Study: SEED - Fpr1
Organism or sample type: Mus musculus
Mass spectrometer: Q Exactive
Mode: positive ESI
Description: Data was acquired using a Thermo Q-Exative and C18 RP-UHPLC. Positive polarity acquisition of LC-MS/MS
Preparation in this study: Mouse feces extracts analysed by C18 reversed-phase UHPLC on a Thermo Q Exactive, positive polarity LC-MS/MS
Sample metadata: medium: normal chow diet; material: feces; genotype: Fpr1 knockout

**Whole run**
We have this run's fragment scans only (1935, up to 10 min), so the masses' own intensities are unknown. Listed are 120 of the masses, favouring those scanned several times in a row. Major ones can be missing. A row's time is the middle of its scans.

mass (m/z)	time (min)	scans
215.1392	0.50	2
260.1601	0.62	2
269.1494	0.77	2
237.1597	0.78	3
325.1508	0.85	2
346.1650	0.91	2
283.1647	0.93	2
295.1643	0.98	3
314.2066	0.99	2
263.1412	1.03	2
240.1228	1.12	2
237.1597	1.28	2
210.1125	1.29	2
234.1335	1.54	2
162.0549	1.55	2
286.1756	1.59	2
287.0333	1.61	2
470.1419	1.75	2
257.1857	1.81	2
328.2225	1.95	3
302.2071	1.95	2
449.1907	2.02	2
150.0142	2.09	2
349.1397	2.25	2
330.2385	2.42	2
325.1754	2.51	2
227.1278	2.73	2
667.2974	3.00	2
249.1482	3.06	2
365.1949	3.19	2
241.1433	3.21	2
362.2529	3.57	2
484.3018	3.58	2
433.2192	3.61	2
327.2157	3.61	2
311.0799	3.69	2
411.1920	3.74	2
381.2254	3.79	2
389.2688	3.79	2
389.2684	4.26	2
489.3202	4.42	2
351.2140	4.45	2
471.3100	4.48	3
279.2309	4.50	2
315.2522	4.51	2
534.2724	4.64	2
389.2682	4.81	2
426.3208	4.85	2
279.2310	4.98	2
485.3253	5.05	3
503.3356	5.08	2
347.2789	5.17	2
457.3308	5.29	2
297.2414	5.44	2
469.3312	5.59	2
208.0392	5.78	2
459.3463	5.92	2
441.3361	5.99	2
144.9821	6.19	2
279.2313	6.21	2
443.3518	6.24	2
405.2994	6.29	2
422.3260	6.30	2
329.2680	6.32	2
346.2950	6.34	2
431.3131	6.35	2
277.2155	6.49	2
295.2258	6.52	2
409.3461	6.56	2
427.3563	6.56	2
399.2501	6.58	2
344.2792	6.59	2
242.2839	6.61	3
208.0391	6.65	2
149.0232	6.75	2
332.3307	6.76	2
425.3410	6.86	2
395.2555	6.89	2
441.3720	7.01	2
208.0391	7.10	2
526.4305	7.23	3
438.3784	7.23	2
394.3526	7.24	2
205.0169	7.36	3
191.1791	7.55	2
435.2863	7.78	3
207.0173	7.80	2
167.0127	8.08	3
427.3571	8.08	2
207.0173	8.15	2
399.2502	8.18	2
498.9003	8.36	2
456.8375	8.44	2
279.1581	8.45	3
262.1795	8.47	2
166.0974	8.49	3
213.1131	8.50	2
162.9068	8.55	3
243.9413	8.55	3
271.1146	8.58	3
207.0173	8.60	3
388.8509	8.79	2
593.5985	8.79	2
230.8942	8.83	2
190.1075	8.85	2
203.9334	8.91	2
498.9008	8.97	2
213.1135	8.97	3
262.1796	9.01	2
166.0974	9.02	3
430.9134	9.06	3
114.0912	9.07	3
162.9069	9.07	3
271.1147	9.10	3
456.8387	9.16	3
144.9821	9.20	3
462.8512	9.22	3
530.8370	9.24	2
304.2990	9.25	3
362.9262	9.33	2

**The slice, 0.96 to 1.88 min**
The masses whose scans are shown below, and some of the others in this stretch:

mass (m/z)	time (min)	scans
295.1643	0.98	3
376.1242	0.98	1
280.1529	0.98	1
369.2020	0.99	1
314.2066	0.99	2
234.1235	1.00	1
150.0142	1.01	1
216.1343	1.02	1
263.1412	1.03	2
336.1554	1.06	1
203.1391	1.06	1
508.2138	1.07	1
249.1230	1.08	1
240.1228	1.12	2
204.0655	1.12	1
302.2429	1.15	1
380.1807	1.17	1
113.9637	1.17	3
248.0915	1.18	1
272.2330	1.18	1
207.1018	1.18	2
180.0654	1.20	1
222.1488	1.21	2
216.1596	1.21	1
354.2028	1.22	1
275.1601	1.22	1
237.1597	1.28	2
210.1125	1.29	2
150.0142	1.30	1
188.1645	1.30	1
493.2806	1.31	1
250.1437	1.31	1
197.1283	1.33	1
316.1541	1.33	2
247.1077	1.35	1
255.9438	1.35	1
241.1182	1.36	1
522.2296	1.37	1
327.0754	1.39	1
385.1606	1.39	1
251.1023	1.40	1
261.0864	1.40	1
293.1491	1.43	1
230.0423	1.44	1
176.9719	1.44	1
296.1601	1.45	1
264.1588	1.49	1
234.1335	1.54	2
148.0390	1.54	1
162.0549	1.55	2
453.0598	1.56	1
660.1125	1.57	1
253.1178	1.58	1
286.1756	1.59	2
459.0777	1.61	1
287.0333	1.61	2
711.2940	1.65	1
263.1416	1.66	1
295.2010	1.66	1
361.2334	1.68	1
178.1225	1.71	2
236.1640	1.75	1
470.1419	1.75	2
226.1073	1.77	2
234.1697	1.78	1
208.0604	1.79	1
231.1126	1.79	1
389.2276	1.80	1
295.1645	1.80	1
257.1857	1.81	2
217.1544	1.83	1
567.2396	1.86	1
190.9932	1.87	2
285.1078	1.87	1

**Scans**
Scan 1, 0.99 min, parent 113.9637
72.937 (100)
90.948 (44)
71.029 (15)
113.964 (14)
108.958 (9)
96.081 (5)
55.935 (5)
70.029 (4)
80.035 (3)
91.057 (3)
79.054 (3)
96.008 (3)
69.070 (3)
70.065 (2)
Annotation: Likely iron adduct ion: FeC2H4NO+.

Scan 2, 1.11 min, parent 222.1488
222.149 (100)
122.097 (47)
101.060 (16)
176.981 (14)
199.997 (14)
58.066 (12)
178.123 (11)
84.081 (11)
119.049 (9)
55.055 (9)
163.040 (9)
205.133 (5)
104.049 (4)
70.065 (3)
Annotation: Ion formula probably C13H20NO2+.
Annotated peaks:
m/z 55.055 C4H7+ (loss of C9H13NO2)
m/z 58.066 C3H8N+ (loss of C10H12O2)
m/z 70.065 C4H8N+ (loss of C9H12O2)
m/z 84.081 C5H10N+ (loss of C8H10O2)
m/z 101.060 C5H9O2+ (loss of C8H11N)
m/z 104.049 C7H6N+ (loss of C6H14O2)
m/z 119.049 C8H7O+ (loss of C5H13NO)
m/z 122.097 C8H12N+ (loss of C5H8O2)
m/z 178.123 C11H16NO+ (loss of C2H4O)
m/z 222.149 C13H20NO2+ (precursor)

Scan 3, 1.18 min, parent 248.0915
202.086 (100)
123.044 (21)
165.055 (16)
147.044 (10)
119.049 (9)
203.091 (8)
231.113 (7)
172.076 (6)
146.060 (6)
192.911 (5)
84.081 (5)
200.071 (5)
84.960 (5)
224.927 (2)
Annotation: C13H14NO4+; most likely C13H13NO4 as [M+H]+. No structure assigned.
Annotated peaks:
m/z 84.081 C5H10N+ (loss of C8H4O4)
m/z 119.049 C8H7O+ (loss of C5H7NO3)
m/z 123.044 C7H7O2+ (loss of C6H7NO2)
m/z 146.060 C9H8NO+ (loss of C4H6O3)
m/z 147.044 C9H7O2+ (loss of C4H7NO2)
m/z 165.055 C9H9O3+ (loss of C4H5NO)
m/z 172.076 C11H10NO+ (loss of C2H4O3)
m/z 200.071 C12H10NO2+ (loss of CH4O2)
m/z 202.086 C12H12NO2+ (loss of CH2O2)
Ranked candidates for C13H13NO4 [M+H]+:
2-(but-2-ynoylamino)-3-(4-hydroxyphenyl)propanoic acid, CC#CC(=O)NC(Cc1ccc(O)cc1)C(=O)O 0.38
something else 0.62

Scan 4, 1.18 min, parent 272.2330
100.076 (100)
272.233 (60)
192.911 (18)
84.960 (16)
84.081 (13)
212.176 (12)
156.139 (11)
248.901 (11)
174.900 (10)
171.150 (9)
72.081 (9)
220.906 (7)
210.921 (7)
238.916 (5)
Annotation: The ion is C14H30N3O2+.
Annotated peaks:
m/z 72.081 C4H10N+
m/z 84.081 C5H10N+ (loss of C9H20N2O2)
m/z 100.076 C5H10NO+ (loss of C9H20N2O)
m/z 156.139 C9H18NO+ (loss of C5H12N2O)
m/z 171.150 C9H19N2O+ (loss of C5H11NO)
m/z 212.176 C11H22N3O+ (loss of C3H8O)
m/z 272.233 C14H30N3O2+ (precursor)

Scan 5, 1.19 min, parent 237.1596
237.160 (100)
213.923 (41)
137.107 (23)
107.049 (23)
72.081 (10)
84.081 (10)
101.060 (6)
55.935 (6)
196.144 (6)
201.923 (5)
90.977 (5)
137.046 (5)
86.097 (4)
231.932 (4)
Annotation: Ion formula probably C13H21N2O2+. This scan alone may not settle the call.
Annotated peaks:
m/z 72.081 C4H10N+ (loss of C9H11NO2)
m/z 84.081 C5H10N+ (loss of C8H11NO2)
m/z 86.097 C5H12N+ (loss of C8H9NO2)
m/z 101.060 C5H9O2+ (loss of C8H12N2)
m/z 107.049 C7H7O+ (loss of C6H14N2O)
m/z 137.046 C7H7NO2+•
m/z 137.107 C8H13N2+ (loss of C5H8O2)
m/z 237.160 C13H21N2O2+ (precursor)

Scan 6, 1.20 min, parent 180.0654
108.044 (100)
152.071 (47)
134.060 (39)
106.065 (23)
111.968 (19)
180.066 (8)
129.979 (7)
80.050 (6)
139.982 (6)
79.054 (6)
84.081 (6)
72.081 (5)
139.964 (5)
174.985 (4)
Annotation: The ion is C9H10NO3+.
Annotated peaks:
m/z 79.054 C6H7+ (loss of C3H3NO3)
m/z 80.050 C5H6N+ (loss of C4H4O3)
m/z 106.065 C7H8N+ (loss of C2H2O3)
m/z 108.044 C6H6NO+ (loss of C3H4O2)
m/z 134.060 C8H8NO+ (loss of CH2O2)
m/z 152.071 C8H10NO2+ (loss of CO)
m/z 180.066 C9H10NO3+ (precursor)
Ranked candidates:
2-[2-formyl-5-(hydroxymethyl)pyrrol-1-yl]propanoic acid, CC(C(=O)O)n1c(C=O)ccc1CO as [M+H-H2O]+ (in silico) 0.08
CC1C(=O)OCc2ccc(C=O)n21 as [M+H]+ 0.04
something else 0.88

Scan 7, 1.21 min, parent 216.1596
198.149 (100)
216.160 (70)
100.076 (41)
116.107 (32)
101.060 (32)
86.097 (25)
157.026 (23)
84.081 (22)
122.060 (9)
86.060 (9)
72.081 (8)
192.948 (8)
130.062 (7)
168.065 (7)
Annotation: C11H22NO3+; most likely C11H21NO3 as [M+H]+. No structure assigned.
Annotated peaks:
m/z 72.081 C4H10N+ (loss of C7H12O3)
m/z 84.081 C5H10N+ (loss of C6H12O3)
m/z 86.060 C4H8NO+ (loss of C7H14O2)
m/z 86.097 C5H12N+ (loss of C6H10O3)
m/z 100.076 C5H10NO+ (loss of C6H12O2)
m/z 101.060 C5H9O2+ (loss of C6H13NO)
m/z 116.107 C6H14NO+ (loss of C5H8O2)
m/z 198.149 C11H20NO2+ (loss of H2O)
m/z 216.160 C11H22NO3+ (precursor)

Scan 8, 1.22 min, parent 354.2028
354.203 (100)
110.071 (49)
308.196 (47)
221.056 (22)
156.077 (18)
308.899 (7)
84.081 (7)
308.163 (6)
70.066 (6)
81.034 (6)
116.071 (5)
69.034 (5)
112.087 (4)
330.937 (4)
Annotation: C17H28N3O5+; most likely C17H27N3O5 as [M+H]+. No structure assigned. Class: Carboxylic acids and derivatives.
Annotated peaks:
m/z 69.034 C4H5O+
m/z 70.066 C4H8N+
m/z 81.034 C5H5O+
m/z 84.081 C5H10N+
m/z 110.071 C5H8N3+
m/z 112.087 C5H10N3+
m/z 116.071 C5H10NO2+
m/z 156.077 C6H10N3O2+ (loss of C11H18O3)
m/z 308.196 C16H26N3O3+ (loss of CH2O2)
m/z 354.203 C17H28N3O5+ (precursor)
Ranked candidates for C17H27N3O5 [M+H]+:
O=C(O)CCCCCCCCCC(=O)NC(Cc1cnc[nH]1)C(=O)O (in silico) 0.18
CCCCCC1OC(O)CC1n1cnc(CC(NC(C)=O)C(=O)O)c1 0.03
something else 0.79

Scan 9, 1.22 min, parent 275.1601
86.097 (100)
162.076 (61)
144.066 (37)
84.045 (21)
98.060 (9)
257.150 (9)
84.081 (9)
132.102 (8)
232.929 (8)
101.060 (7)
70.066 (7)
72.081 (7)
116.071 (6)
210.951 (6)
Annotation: C12H23N2O5+; most likely C12H22N2O5 as [M+H]+. No structure assigned. Class: Carboxylic acids and derivatives.
Annotated peaks:
m/z 70.066 C4H8N+
m/z 72.081 C4H10N+
m/z 84.045 C4H6NO+ (loss of C8H17NO4)
m/z 84.081 C5H10N+ (loss of C7H13NO5)
m/z 86.097 C5H12N+ (loss of C7H11NO5)
m/z 98.060 C5H8NO+ (loss of C7H15NO4)
m/z 101.060 C5H9O2+ (loss of C7H14N2O3)
m/z 116.071 C5H10NO2+ (loss of C7H13NO3)
m/z 132.102 C6H14NO2+ (loss of C6H9NO3)
m/z 144.066 C6H10NO3+ (loss of C6H13NO2)
m/z 162.076 C6H12NO4+ (loss of C6H11NO)
m/z 257.150 C12H21N2O4+ (loss of H2O)
Ranked candidates for C12H22N2O5 [M+H]+:
COC(=O)C(CCC(=O)O)NC(=O)C(N)CC(C)C (in silico) 0.11
something else 0.89

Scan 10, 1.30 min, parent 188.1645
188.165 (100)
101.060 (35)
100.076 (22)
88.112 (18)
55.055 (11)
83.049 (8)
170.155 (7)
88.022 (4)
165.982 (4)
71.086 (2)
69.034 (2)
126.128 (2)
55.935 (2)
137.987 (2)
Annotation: C10H22NO2+; most likely C10H21NO2 as [M+H]+. No structure assigned.
Annotated peaks:
m/z 55.055 C4H7+ (loss of C6H15NO2)
m/z 69.034 C4H5O+
m/z 71.086 C5H11+ (loss of C5H11NO2)
m/z 83.049 C5H7O+
m/z 88.112 C5H14N+ (loss of C5H8O2)
m/z 100.076 C5H10NO+ (loss of C5H12O)
m/z 101.060 C5H9O2+ (loss of C5H13N)
m/z 126.128 C8H16N+ (loss of C2H6O2)
m/z 170.155 C10H20NO+ (loss of H2O)
m/z 188.165 C10H22NO2+ (precursor)

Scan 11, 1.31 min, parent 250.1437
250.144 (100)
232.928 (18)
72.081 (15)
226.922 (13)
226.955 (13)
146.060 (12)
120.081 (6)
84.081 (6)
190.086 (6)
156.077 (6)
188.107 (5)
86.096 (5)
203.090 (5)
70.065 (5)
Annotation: Ion formula probably C14H20NO3+.

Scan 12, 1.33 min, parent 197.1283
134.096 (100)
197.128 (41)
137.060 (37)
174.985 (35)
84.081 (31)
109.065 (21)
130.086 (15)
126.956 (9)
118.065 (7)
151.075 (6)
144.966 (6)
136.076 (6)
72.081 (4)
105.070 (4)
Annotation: C10H17N2O2+; most likely C10H16N2O2 as [M+H]+. No structure assigned. Class: Carboxylic acids and derivatives.
Annotated peaks:
m/z 84.081 C5H10N+ (loss of C5H7NO2)
m/z 109.065 C7H9O+ (loss of C3H8N2O)
m/z 118.065 C8H8N+
m/z 130.086 C6H12NO2+ (loss of C4H5N)
m/z 134.096 C9H12N+ (loss of CH5NO2)
m/z 136.076 C8H10NO+ (loss of C2H7NO)
m/z 137.060 C8H9O2+ (loss of C2H8N2)
m/z 151.075 C9H11O2+ (loss of CH6N2)
m/z 197.128 C10H17N2O2+ (precursor)
Ranked candidates for C10H16N2O2 [M+H]+:
alpha-Amino-1H-pyrrole-1-hexanoic acid, NC(CCCCn1cccc1)C(=O)O 0.35
Amyclenomycin, NC1C=CC(CCC(N)C(=O)O)C=C1 0.06
something else 0.59

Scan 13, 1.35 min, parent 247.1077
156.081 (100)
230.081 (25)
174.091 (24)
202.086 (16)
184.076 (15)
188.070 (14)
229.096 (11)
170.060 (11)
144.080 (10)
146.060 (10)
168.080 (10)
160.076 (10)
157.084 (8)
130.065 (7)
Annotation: C13H15N2O3+; most likely C13H14N2O3 as [M+H]+. No structure assigned.
Annotated peaks:
m/z 130.065 C9H8N+ (loss of C4H7NO3)
m/z 144.080 C10H10N+ (loss of C3H5NO3)
m/z 146.060 C9H8NO+ (loss of C4H7NO2)
m/z 156.081 C11H10N+ (loss of C2H5NO3)
m/z 160.076 C10H10NO+ (loss of C3H5NO2)
m/z 168.080 C12H10N+ (loss of CH5NO3)
m/z 170.060 C11H8NO+ (loss of C2H7NO2)
m/z 174.091 C11H12NO+ (loss of C2H3NO2)
m/z 184.076 C12H10NO+ (loss of CH5NO2)
m/z 188.070 C11H10NO2+ (loss of C2H5NO)
m/z 202.086 C12H12NO2+ (loss of CH3NO)
m/z 229.096 C13H13N2O2+ (loss of H2O)
m/z 230.081 C13H12NO3+ (loss of NH3)
Ranked candidates for C13H14N2O3 [M+H]+:
O=C(O)C1Cc2c([nH]c3ccccc23)C(CO)N1 0.43
2-amino-5-(1H-indol-3-yl)-4-oxopentanoic acid, NC(CC(=O)Cc1c[nH]c2ccccc12)C(=O)O 0.04
something else 0.53

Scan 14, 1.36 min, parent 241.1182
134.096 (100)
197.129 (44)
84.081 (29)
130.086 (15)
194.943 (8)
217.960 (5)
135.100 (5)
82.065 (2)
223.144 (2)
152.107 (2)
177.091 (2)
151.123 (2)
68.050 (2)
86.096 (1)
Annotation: C11H17N2O4+; most likely C11H16N2O4 as [M+H]+. No structure assigned. Class: Carboxylic acids and derivatives.
Annotated peaks:
m/z 84.081 C5H10N+ (loss of C6H7NO4)
m/z 130.086 C6H12NO2+ (loss of C5H5NO2)
m/z 134.096 C9H12N+ (loss of C2H5NO4)
m/z 197.129 C10H17N2O2+ (loss of CO2)
Ranked candidates for C11H16N2O4 [M+H]+:
NC(CCCCn1cccc1C(=O)O)C(=O)O (in silico) 0.12
something else 0.88

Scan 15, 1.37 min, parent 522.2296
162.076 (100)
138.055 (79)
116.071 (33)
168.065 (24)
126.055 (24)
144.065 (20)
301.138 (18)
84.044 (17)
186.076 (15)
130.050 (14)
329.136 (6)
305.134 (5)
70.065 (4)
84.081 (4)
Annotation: C21H36N3O12+; most likely C21H35N3O12 as [M+H]+. No structure assigned.
Annotated peaks:
m/z 70.065 C4H8N+
m/z 84.044 C4H6NO+
m/z 116.071 C5H10NO2+
m/z 126.055 C6H8NO2+
m/z 130.050 C5H8NO3+
m/z 138.055 C7H8NO2+
m/z 144.065 C6H10NO3+
m/z 162.076 C6H12NO4+
m/z 168.065 C8H10NO3+
m/z 186.076 C8H12NO4+
m/z 301.138 C13H21N2O6+
m/z 305.134 C12H21N2O7+
m/z 329.136 C14H21N2O7+ (loss of C7H15NO5)
Ranked candidates for C21H35N3O12 [M+H]+:
COC(=O)CCC(NC(=O)C(C)NC(=O)C(C)OC1C(O)C(CO)OC(OC)C1NC(C)=O)C(=O)O (in silico) 0.14
CCOC(=O)C(CCC(=O)O)NC(=O)C(C)NC(=O)C(C)OC1C(O)C(CO)OC(O)C1NC(C)=O 0.13
COC(=O)CCC(NC(=O)C(C)NC(=O)C(C)OC1C(O)C(CO)OC(O)C1NC(C)=O)C(=O)OC 0.07
something else 0.66

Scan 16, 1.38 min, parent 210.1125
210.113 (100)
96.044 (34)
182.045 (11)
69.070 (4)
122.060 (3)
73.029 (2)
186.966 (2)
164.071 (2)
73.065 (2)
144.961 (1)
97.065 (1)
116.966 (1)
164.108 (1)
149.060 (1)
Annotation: The ion is C11H16NO3+.
Annotated peaks:
m/z 69.070 C5H9+ (loss of C6H7NO3)
m/z 73.029 C3H5O2+ (loss of C8H11NO)
m/z 73.065 C4H9O+ (loss of C7H7NO2)
m/z 96.044 C5H6NO+ (loss of C6H10O2)
m/z 122.060 C7H8NO+ (loss of C4H8O2)
m/z 164.071 C9H10NO2+ (loss of C2H6O)
m/z 210.113 C11H16NO3+ (precursor)

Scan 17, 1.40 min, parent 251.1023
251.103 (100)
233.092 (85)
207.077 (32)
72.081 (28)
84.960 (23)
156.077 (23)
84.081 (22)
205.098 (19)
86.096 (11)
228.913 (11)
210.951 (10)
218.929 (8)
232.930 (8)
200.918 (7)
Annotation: C12H15N2O4+; most likely C12H14N2O4 as [M+H]+. No structure assigned. This scan alone may not settle the call.
Annotated peaks:
m/z 72.081 C4H10N+ (loss of C8H5NO4)
m/z 84.081 C5H10N+ (loss of C7H5NO4)
m/z 205.098 C11H13N2O2+ (loss of CH2O2)
m/z 207.077 C10H11N2O3+ (loss of C2H4O)
m/z 233.092 C12H13N2O3+ (loss of H2O)
m/z 251.103 C12H15N2O4+ (precursor)

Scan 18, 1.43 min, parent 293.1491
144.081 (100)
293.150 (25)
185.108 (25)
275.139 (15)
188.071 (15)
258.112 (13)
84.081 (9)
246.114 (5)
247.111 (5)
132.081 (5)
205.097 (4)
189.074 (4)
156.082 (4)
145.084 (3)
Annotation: C15H21N2O4+; most likely C15H20N2O4 as [M+H]+. No structure assigned.
Annotated peaks:
m/z 84.081 C5H10N+
m/z 132.081 C9H10N+ (loss of C6H11NO4)
m/z 144.081 C10H10N+ (loss of C5H11NO4)
m/z 185.108 C12H13N2+ (loss of C3H8O4)
m/z 188.071 C11H10NO2+ (loss of C4H11NO2)
m/z 205.097 C11H13N2O2+ (loss of C4H8O2)
m/z 258.112 C15H16NO3+ (loss of H2O + NH3)
m/z 275.139 C15H19N2O3+ (loss of H2O)
m/z 293.150 C15H21N2O4+ (precursor)

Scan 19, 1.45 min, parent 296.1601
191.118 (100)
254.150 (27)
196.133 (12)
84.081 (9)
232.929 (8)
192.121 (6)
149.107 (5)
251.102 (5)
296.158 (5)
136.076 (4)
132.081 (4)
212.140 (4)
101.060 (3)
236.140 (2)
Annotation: Best formula C14H21N3O4 as [M+H]+; not identified further.
Annotated peaks:
m/z 84.081 C5H10N+
m/z 132.081 C9H10N+ (loss of C5H12N2O4)
m/z 136.076 C8H10NO+ (loss of C6H12N2O3)
m/z 149.107 C9H13N2+ (loss of C5H9NO4)
m/z 191.118 C11H15N2O+ (loss of C3H7NO3)
m/z 196.133 C11H18NO2+ (loss of C3H4N2O2)
m/z 212.140 C10H18N3O2+ (loss of C4H4O2)
m/z 251.102 C12H15N2O4+ (loss of C2H7N)
m/z 254.150 C12H20N3O3+ (loss of C2H2O)
m/z 296.158 C14H22N3O4+ (precursor)

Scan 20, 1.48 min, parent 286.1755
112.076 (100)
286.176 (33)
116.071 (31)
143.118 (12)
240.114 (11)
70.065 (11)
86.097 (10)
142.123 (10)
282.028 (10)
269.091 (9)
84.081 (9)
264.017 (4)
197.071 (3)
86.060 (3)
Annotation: C13H24N3O4+; most likely C13H23N3O4 as [M+H]+. No structure assigned. Class: Carboxylic acids and derivatives.
Annotated peaks:
m/z 70.065 C4H8N+
m/z 84.081 C5H10N+
m/z 86.097 C5H12N+
m/z 112.076 C6H10NO+ (loss of C7H14N2O3)
m/z 116.071 C5H10NO2+ (loss of C8H14N2O2)
m/z 142.123 C8H16NO+ (loss of C5H8N2O3)
m/z 143.118 C7H15N2O+ (loss of C6H9NO3)
m/z 286.176 C13H24N3O4+ (precursor)
Ranked candidates for C13H23N3O4 [M+H]+:
Gly-Ile-Pro, CCC(C)C(NC(=O)CN)C(=O)N1CCCC1C(=O)O 0.07
Gly-Leu-Pro, CC(C)CC(NC(=O)CN)C(=O)N1CCCC1C(=O)O 0.05
something else 0.88

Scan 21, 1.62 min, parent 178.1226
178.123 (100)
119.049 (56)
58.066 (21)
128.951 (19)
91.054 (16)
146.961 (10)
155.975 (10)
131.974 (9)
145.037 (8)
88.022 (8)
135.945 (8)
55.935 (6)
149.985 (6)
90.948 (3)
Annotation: The ion is C11H16NO+.
Annotated peaks:
m/z 58.066 C3H8N+ (loss of C8H8O)
m/z 91.054 C7H7+ (loss of C4H9NO)
m/z 119.049 C8H7O+ (loss of C3H9N)
m/z 178.123 C11H16NO+ (precursor)
Ranked candidates for C11H16NO [M]+:
(2-formylphenyl)methyl-trimethylazanium, C[N+](C)(C)Cc1ccccc1C=O 0.28
trimethyl(phenacyl)azanium, C[N+](C)(C)CC(=O)c1ccccc1 0.17
(3-formylphenyl)methyl-trimethylazanium, C[N+](C)(C)Cc1cccc(C=O)c1 0.11
(4-formylphenyl)methyl-trimethylazanium, C[N+](C)(C)Cc1ccc(C=O)cc1 0.07
something else 0.37

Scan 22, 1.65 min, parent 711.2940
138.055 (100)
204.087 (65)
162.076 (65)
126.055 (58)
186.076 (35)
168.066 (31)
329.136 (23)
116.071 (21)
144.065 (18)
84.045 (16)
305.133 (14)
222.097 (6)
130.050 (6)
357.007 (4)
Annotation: The ion is C28H47N4O17+. Class: Saccharolipids.
Annotated peaks:
m/z 84.045 C4H6NO+
m/z 116.071 C5H10NO2+
m/z 126.055 C6H8NO2+
m/z 130.050 C5H8NO3+
m/z 138.055 C7H8NO2+
m/z 144.065 C6H10NO3+
m/z 162.076 C6H12NO4+
m/z 168.066 C8H10NO3+
m/z 186.076 C8H12NO4+
m/z 204.087 C8H14NO5+
m/z 222.097 C8H16NO6+
m/z 329.136 C14H21N2O7+

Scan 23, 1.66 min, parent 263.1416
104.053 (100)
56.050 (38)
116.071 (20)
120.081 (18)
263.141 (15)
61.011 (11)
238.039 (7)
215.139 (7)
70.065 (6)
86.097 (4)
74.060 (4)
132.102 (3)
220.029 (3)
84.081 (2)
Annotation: C11H23N2O3S+; most likely C11H22N2O3S as [M+H]+. No structure assigned. Class: Carboxylic acids and derivatives.
Annotated peaks:
m/z 56.050 C3H6N+
m/z 61.011 C2H5S+
m/z 70.065 C4H8N+ (loss of C7H15NO3S)
m/z 104.053 C4H10NS+ (loss of C7H13NO3)
m/z 116.071 C5H10NO2+ (loss of C6H13NOS)
m/z 120.081 C8H10N+
m/z 215.139 C10H19N2O3+ (loss of CH4S)
m/z 263.141 C11H23N2O3S+ (precursor)

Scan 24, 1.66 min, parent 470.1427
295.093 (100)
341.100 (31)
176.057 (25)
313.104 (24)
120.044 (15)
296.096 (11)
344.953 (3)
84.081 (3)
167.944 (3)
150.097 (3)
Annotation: C20H20N7O7+; most likely C20H19N7O7 as [M+H]+. No structure assigned. Class: Carboxylic acids and derivatives.
Annotated peaks:
m/z 120.044 C7H6NO+
m/z 176.057 C7H6N5O+
m/z 341.100 C15H13N6O4+ (loss of C5H7NO3)
Ranked candidates for C20H19N7O7 [M+H]+:
N=c1nc(O)c2nc(CN(C=O)c3ccc(C(=O)NC(CCC(=O)O)C(=O)O)cc3)cnc2[nH]1 0.45
something else 0.55

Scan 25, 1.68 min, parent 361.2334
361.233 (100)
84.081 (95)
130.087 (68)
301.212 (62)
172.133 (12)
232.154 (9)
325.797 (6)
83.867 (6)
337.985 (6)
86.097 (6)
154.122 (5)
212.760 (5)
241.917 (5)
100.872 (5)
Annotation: C17H33N2O6+; most likely C17H32N2O6 as [M+H]+. No structure assigned. Class: Carboxylic acids and derivatives.
Annotated peaks:
m/z 84.081 C5H10N+
m/z 86.097 C5H12N+
m/z 130.087 C6H12NO2+
m/z 154.122 C9H16NO+
m/z 172.133 C9H18NO2+ (loss of C8H15NO4)
m/z 232.154 C11H22NO4+ (loss of C6H11NO2)
m/z 301.212 C15H29N2O4+ (loss of C2H4O2)
m/z 361.233 C17H33N2O6+ (precursor)

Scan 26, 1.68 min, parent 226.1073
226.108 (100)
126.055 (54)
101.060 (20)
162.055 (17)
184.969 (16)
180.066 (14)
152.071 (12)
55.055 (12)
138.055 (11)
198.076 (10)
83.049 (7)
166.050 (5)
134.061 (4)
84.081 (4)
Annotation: C11H16NO4+; most likely C11H15NO4 as [M+H]+. No structure assigned.
Annotated peaks:
m/z 55.055 C4H7+ (loss of C7H9NO4)
m/z 83.049 C5H7O+ (loss of C6H9NO3)
m/z 84.081 C5H10N+ (loss of C6H6O4)
m/z 101.060 C5H9O2+ (loss of C6H7NO2)
m/z 126.055 C6H8NO2+ (loss of C5H8O2)
m/z 134.061 C8H8NO+ (loss of C3H8O3)
m/z 138.055 C7H8NO2+ (loss of C4H8O2)
m/z 152.071 C8H10NO2+ (loss of C3H6O2)
m/z 162.055 C9H8NO2+
m/z 166.050 C8H8NO3+ (loss of C3H8O)
m/z 180.066 C9H10NO3+ (loss of C2H6O)
m/z 198.076 C9H12NO4+ (loss of C2H4)
m/z 226.108 C11H16NO4+ (precursor)

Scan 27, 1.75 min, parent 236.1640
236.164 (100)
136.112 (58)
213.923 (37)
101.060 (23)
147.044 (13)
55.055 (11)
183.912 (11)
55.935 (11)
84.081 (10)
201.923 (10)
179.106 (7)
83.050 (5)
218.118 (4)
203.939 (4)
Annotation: The ion is C14H22NO2+.
Annotated peaks:
m/z 55.055 C4H7+ (loss of C10H15NO2)
m/z 83.050 C5H7O+ (loss of C9H15NO)
m/z 84.081 C5H10N+ (loss of C9H12O2)
m/z 101.060 C5H9O2+ (loss of C9H13N)
m/z 136.112 C9H14N+ (loss of C5H8O2)
m/z 236.164 C14H22NO2+ (precursor)

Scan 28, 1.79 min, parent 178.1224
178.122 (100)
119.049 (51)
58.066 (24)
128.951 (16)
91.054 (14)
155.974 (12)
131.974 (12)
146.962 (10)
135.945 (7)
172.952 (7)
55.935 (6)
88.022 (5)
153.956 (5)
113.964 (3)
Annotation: The ion is C11H16NO+.
Annotated peaks:
m/z 58.066 C3H8N+ (loss of C8H8O)
m/z 91.054 C7H7+ (loss of C4H9NO)
m/z 119.049 C8H7O+ (loss of C3H9N)
m/z 178.122 C11H16NO+ (precursor)
Ranked candidates for C11H16NO [M]+:
(2-formylphenyl)methyl-trimethylazanium, C[N+](C)(C)Cc1ccccc1C=O 0.28
trimethyl(phenacyl)azanium, C[N+](C)(C)CC(=O)c1ccccc1 0.17
(3-formylphenyl)methyl-trimethylazanium, C[N+](C)(C)Cc1cccc(C=O)c1 0.11
(4-formylphenyl)methyl-trimethylazanium, C[N+](C)(C)Cc1ccc(C=O)cc1 0.07
something else 0.37

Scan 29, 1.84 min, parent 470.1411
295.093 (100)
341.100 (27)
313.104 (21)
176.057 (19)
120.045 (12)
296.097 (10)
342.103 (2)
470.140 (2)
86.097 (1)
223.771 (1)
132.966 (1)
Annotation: C20H20N7O7+; most likely C20H19N7O7 as [M+H]+. No structure assigned. Class: Carboxylic acids and derivatives.
Annotated peaks:
m/z 120.045 C7H6NO+
m/z 176.057 C7H6N5O+
m/z 341.100 C15H13N6O4+ (loss of C5H7NO3)
m/z 470.140 C20H20N7O7+ (precursor)
Ranked candidates for C20H19N7O7 [M+H]+:
N=c1nc(O)c2nc(CN(C=O)c3ccc(C(=O)NC(CCC(=O)O)C(=O)O)cc3)cnc2[nH]1 0.45
something else 0.55

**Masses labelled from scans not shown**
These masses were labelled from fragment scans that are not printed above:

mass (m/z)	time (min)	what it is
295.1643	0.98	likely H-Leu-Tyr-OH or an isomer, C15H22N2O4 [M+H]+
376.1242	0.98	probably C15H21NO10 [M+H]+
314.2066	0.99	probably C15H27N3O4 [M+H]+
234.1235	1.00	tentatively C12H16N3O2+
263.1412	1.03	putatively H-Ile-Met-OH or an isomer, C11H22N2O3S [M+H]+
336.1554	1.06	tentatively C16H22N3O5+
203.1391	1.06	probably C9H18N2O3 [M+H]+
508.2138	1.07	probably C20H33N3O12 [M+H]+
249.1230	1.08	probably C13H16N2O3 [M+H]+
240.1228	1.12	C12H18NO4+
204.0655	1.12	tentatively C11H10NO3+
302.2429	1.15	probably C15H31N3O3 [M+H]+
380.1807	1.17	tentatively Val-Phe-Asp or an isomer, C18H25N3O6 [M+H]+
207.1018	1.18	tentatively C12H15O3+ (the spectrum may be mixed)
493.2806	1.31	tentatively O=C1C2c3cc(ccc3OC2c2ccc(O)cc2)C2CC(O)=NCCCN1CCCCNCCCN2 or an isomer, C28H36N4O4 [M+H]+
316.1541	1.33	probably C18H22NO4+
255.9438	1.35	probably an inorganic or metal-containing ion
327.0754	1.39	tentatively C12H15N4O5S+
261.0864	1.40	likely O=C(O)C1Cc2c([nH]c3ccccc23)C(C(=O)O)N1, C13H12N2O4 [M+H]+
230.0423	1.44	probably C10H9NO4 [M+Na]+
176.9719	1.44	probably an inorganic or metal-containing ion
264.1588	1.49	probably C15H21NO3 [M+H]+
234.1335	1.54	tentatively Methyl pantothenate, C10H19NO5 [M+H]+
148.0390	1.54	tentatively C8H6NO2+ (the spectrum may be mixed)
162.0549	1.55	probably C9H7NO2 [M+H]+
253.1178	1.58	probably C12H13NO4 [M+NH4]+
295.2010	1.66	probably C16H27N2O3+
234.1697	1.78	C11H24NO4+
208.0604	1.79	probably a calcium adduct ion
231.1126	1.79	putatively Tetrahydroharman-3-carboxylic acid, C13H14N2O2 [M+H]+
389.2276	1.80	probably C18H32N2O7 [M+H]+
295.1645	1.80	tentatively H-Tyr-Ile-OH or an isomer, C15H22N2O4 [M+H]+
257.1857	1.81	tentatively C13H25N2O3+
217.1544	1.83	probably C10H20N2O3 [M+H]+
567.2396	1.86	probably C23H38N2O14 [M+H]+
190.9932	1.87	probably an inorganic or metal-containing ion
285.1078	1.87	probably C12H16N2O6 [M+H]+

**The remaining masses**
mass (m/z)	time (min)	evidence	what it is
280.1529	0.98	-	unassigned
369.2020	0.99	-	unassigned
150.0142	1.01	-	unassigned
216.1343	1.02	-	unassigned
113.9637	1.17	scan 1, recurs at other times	probably an iron adduct ion (perhaps background, or a peak's tail)
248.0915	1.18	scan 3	probably C13H13NO4 [M+H]+
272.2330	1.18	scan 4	C14H30N3O2+
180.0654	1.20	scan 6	C9H10NO3+
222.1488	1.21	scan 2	tentatively C13H20NO2+
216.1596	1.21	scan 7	probably C11H21NO3 [M+H]+
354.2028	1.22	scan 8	probably C17H27N3O5 [M+H]+
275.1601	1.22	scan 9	probably C12H22N2O5 [M+H]+
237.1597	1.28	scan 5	tentatively C13H21N2O2+
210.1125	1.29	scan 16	C11H16NO3+
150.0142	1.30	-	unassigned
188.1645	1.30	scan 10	probably C10H21NO2 [M+H]+
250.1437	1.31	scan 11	tentatively C14H20NO3+
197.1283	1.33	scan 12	probably C10H16N2O2 [M+H]+
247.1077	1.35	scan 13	probably C13H14N2O3 [M+H]+
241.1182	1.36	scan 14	probably C11H16N2O4 [M+H]+
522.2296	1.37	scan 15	probably C21H35N3O12 [M+H]+
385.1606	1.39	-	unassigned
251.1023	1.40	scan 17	probably C12H14N2O4 [M+H]+
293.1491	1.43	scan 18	probably C15H20N2O4 [M+H]+
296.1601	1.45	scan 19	probably C14H21N3O4 [M+H]+
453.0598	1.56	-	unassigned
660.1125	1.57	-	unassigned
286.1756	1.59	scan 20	probably C13H23N3O4 [M+H]+
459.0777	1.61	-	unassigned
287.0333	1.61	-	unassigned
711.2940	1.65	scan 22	C28H47N4O17+
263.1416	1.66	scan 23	probably C11H22N2O3S [M+H]+
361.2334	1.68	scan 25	probably C17H32N2O6 [M+H]+
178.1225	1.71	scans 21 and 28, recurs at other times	C11H16NO+ (perhaps background, or a peak's tail)
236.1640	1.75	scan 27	C14H22NO2+
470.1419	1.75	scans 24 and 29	probably C20H19N7O7 [M+H]+
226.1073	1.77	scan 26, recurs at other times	probably C11H15NO4 [M+H]+ (perhaps background, or a peak's tail)